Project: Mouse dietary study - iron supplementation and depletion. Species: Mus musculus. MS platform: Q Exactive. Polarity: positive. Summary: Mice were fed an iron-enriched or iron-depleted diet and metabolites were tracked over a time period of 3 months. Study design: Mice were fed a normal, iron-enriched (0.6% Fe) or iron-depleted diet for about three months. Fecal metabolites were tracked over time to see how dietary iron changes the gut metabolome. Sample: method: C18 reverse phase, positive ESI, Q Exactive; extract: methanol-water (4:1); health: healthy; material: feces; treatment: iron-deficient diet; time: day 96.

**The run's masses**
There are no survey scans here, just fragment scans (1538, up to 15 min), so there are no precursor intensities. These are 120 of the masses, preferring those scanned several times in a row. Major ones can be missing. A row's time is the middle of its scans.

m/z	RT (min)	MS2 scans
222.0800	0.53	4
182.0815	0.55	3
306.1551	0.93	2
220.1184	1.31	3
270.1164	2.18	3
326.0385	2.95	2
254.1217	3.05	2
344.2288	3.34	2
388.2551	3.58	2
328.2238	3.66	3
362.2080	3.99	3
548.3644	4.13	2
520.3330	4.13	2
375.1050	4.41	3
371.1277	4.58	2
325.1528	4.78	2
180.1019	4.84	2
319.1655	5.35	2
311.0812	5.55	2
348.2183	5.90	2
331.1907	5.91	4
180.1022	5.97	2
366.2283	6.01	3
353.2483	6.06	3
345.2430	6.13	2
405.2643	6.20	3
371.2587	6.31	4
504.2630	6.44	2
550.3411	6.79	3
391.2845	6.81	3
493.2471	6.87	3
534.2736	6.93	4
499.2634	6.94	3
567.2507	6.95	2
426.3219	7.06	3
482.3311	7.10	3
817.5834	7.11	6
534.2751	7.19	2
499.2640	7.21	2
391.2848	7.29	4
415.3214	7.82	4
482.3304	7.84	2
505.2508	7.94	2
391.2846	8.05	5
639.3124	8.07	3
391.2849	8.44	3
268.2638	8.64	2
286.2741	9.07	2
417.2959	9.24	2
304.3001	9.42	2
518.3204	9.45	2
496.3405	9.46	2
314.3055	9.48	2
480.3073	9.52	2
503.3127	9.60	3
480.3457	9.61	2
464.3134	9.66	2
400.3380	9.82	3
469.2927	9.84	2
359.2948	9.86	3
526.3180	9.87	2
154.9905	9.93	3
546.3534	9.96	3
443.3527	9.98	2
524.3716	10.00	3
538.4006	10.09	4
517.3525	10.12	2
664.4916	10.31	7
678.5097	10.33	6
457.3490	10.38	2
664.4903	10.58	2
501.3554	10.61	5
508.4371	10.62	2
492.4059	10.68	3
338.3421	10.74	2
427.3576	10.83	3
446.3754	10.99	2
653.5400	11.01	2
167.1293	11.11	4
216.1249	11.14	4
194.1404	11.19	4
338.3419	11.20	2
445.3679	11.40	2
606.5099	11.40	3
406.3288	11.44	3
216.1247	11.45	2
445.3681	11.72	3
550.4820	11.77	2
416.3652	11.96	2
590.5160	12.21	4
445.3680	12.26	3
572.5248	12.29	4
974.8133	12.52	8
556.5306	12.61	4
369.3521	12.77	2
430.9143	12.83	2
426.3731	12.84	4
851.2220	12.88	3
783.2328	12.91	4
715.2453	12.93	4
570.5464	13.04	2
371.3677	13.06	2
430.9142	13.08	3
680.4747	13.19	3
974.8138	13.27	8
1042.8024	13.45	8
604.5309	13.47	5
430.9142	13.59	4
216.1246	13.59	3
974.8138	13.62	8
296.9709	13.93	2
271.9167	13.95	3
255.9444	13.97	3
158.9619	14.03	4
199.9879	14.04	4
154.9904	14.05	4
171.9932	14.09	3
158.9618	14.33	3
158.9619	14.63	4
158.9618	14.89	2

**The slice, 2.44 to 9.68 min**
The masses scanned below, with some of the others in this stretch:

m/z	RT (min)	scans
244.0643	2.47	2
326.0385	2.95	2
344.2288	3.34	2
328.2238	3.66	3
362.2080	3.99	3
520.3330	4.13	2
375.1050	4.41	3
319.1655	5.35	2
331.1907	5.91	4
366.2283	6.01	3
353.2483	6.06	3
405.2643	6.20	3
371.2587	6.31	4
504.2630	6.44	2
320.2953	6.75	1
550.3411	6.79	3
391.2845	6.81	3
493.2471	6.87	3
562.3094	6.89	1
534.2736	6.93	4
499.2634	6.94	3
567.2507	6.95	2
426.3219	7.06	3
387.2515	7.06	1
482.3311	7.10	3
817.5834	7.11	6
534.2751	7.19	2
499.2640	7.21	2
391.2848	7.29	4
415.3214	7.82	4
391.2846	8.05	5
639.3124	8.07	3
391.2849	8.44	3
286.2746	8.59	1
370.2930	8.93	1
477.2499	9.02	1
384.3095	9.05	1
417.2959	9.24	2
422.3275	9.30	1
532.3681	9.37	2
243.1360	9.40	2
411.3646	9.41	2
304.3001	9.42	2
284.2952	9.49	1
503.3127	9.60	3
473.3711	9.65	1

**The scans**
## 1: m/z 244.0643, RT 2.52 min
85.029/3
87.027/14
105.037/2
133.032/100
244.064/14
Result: Ranked ion formulas (unconfirmed): C10H14NO4S+ 0.90. The first would be C10H13NO4S as [M+H]+. Assuming C10H14NO4S+: fragments: 133.032 C5H9O2S+, 87.027 C4H7S+. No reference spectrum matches.

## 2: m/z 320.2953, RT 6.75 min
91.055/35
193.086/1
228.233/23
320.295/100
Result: The ion is C21H38NO+. (p = 1.00).
Assigned peaks:
- 91.055 C7H7+
- 228.233 C14H30NO+ (C7H8 lost)
- 320.295 precursor

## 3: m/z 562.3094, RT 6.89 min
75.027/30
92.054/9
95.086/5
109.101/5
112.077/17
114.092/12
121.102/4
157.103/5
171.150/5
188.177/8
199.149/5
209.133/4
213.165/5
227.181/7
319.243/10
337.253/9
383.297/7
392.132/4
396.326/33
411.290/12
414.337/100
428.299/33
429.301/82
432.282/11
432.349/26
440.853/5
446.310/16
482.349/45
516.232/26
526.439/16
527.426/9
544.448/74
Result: Fragments with one fitting formula: 114.092 C6H12NO+, 112.077 C6H10NO+. Formula: undetermined. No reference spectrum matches.

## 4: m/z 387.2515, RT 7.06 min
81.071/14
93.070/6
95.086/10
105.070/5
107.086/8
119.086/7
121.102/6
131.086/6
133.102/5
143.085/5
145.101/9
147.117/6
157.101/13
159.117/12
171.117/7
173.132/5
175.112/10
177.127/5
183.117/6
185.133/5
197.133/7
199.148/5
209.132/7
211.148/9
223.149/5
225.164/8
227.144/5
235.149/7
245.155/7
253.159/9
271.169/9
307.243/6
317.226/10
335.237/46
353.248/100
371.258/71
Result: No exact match. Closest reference: 3alpha,6beta,7beta,12alpha-Tetrahydroxy-5beta-cholan-24-oic Acid, CC(CCC(=O)O)C1CCC2C3C(O)C(O)C4CC(O)CCC4(C)C3CC(O)C12C ([M+H-2H2O]+ 389.2686), shifted by -2.0157 (-H2). That gives C24H35O4+. The link is tentative.
Assigned peaks:
- 93.070 C7H9+
- 95.086 C7H11+
- 105.070 C8H9+
- 107.086 C8H11+
- 119.086 C9H11+
- 131.086 C10H11+
- 133.102 C10H13+
- 143.085 C11H11+
- 145.101 C11H13+
- 147.117 C11H15+
- 157.101 C12H13+
- 159.117 C12H15+
- 171.117 C13H15+
- 173.132 C13H17+
- 175.112 C12H15O+
- 183.117 C14H15+
- 185.133 C14H17+
- 197.133 C15H17+
- 211.148 C16H19+
- 223.149 C17H19+
- 225.164 C17H21+
- 227.144 C16H19O+
- 245.155 C16H21O2+
- 307.243 C23H31+ (CH4O4 lost)

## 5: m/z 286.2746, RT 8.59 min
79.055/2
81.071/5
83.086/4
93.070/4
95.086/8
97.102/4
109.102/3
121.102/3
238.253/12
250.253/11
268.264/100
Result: C17H36NO2+; most likely C17H35NO2 as [M+H]+. No structure assigned. (p = 1.00).
Assigned peaks:
- 81.071 C6H9+
- 83.086 C6H11+
- 95.086 C7H11+
- 238.253 C16H32N+ (CH4O2 lost)
- 250.253 C17H32N+ (2 H2O lost)
- 268.264 C17H34NO+ (H2O lost)

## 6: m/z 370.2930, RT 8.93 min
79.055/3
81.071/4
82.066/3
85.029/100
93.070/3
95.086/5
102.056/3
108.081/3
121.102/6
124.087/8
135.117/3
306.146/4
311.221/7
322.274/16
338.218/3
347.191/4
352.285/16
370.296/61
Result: C21H40NO4+; most likely C21H40NO4 as [M]+. No structure assigned. (p = 0.82). Class: Fatty Acyls.
Assigned peaks:
- 85.029 C4H5O2+
- 95.086 C7H11+
- 121.102 C9H13+
- 322.274 C20H36NO2+ (CH4O2 lost)
- 352.285 C21H38NO3+ (H2O lost)
- 370.296 precursor

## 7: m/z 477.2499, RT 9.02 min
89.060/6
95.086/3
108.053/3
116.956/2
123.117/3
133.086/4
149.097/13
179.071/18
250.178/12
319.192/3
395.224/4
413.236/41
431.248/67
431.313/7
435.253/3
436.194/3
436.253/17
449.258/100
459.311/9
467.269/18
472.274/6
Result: Fragments with one fitting formula: 149.097 C10H13O+, 89.060 C4H9O2+. Formula: undetermined. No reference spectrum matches.

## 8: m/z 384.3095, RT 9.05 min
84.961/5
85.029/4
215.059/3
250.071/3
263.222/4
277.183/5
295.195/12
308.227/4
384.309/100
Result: Ion formula probably C20H43NNaO4+. This ion alone may not settle the call.

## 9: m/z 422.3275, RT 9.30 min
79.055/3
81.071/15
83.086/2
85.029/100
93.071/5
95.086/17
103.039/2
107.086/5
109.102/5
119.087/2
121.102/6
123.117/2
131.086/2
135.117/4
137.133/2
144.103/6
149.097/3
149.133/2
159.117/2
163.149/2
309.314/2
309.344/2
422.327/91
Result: The ion is C25H44NO4+. (p = 1.00).
Assigned peaks:
- 81.071 C6H9+
- 85.029 C4H5O2+
- 93.071 C7H9+
- 95.086 C7H11+
- 107.086 C8H11+
- 109.102 C8H13+
- 121.102 C9H13+
- 144.103 C7H14NO2+
- 422.327 precursor

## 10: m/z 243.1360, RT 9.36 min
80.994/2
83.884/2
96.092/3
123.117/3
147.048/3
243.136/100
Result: Ion formula probably C14H20NaO2+.

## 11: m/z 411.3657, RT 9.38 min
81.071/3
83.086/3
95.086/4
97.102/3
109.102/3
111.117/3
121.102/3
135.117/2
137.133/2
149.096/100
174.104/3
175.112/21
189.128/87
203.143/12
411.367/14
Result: Ranked ion formulas (unconfirmed): C26H51OS+ 0.26. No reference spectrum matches.

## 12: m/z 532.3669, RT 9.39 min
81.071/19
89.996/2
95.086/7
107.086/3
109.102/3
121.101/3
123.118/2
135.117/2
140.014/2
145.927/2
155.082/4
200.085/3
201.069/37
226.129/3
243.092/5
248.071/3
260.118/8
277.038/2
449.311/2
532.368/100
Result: C29H50N5O2S+; most likely C29H49N5O2S as [M+H]+. No structure assigned. (p = 0.81).
Structure candidates for C29H49N5O2S [M+H]+, most likely first:
- CC(C)=CCCC(C)=CCCC(C)=CCCC(C)=CCSCC1NC(=O)C(CCCN=C(N)N)NC1=O (in silico) (0.10)
- not listed (0.90)
Assigned peaks:
- 81.071 C6H9+
- 95.086 C7H11+
- 107.086 C8H11+
- 109.102 C8H13+
- 121.101 C9H13+
- 123.118 C9H15+
- 135.117 C10H15+
- 155.082 C7H11N2O2+
- 201.069 C8H13N2O2S+
- 248.071 C16H10NO2+
- 532.368 precursor

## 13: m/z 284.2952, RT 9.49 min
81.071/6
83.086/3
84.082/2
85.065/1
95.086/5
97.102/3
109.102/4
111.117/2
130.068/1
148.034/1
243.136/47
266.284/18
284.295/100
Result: The ion is C18H38NO+. Possibly formed in the source.

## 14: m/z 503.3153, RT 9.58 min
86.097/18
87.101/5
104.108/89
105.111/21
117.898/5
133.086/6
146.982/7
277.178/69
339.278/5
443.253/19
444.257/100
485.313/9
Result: Fragments with one fitting formula: 133.086 C6H13O3+, 104.108 C5H14NO+, 86.097 C5H12N+. Often a marker: 104.108 (choline), 86.097 (leucine or isoleucine immonium); isomers are possible. Ranked ion formulas (unconfirmed): C25H47N2O6S+ 0.15. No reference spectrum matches.

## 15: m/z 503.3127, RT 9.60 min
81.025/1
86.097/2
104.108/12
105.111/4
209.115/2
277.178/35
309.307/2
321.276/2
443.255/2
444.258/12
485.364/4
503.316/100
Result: Fragments with one fitting formula: 104.108 C5H14NO+, 86.097 C5H12N+. Often a marker: 104.108 (choline); isomers are possible. Formula: undetermined. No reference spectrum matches.

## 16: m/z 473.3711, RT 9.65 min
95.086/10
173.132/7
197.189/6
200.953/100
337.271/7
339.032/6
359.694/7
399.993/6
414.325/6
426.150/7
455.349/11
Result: Fragments with one fitting formula: 173.132 C13H17+, 95.086 C7H11+. Formula: undetermined. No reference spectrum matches.

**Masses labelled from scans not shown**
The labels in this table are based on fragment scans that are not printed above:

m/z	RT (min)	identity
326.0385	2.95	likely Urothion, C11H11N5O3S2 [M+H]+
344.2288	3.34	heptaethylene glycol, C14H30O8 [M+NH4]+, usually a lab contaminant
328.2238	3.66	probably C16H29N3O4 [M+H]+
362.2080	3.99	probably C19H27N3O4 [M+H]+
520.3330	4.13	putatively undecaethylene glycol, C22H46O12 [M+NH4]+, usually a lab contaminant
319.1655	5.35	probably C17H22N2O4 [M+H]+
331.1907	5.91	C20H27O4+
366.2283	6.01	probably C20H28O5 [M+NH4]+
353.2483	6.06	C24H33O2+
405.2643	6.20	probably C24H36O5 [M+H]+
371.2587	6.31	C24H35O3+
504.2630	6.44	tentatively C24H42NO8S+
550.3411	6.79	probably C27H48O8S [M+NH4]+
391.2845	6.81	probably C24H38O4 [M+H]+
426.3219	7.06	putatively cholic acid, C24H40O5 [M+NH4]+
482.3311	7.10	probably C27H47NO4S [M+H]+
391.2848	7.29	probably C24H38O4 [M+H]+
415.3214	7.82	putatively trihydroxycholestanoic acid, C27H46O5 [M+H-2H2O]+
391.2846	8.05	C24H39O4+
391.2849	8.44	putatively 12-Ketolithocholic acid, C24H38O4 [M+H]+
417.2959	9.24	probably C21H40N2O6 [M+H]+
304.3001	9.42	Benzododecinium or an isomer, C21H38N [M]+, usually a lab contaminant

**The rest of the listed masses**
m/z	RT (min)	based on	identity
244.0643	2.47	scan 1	unassigned
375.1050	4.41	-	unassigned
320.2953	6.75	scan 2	C21H38NO+
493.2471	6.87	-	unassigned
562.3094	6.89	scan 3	unassigned
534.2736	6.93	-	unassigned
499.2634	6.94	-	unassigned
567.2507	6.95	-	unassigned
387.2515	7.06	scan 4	C24H35O4+
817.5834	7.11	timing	probably [2M+H]+ of the molecule that gives 426.3219 (putatively cholic acid)
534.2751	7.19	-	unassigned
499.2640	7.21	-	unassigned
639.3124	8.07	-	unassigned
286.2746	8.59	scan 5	probably C17H35NO2 [M+H]+
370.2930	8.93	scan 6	probably C21H40NO4 [M]+
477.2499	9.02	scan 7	unassigned
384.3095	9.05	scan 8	tentatively C20H43NNaO4+
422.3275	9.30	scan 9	C25H44NO4+
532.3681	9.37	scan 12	probably C29H49N5O2S [M+H]+
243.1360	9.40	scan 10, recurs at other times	tentatively C14H20NaO2+ (perhaps background, or a peak's tail)
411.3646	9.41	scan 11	unassigned
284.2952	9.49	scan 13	probably C18H38NO+
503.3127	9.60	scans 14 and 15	unassigned
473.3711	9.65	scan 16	unassigned

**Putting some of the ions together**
- At 7.06 min, 2 masses probably come from one molecule, putatively cholic acid (C24H40O5): 426.3219 [M+NH4]+ and 817.5834 [2M+H]+.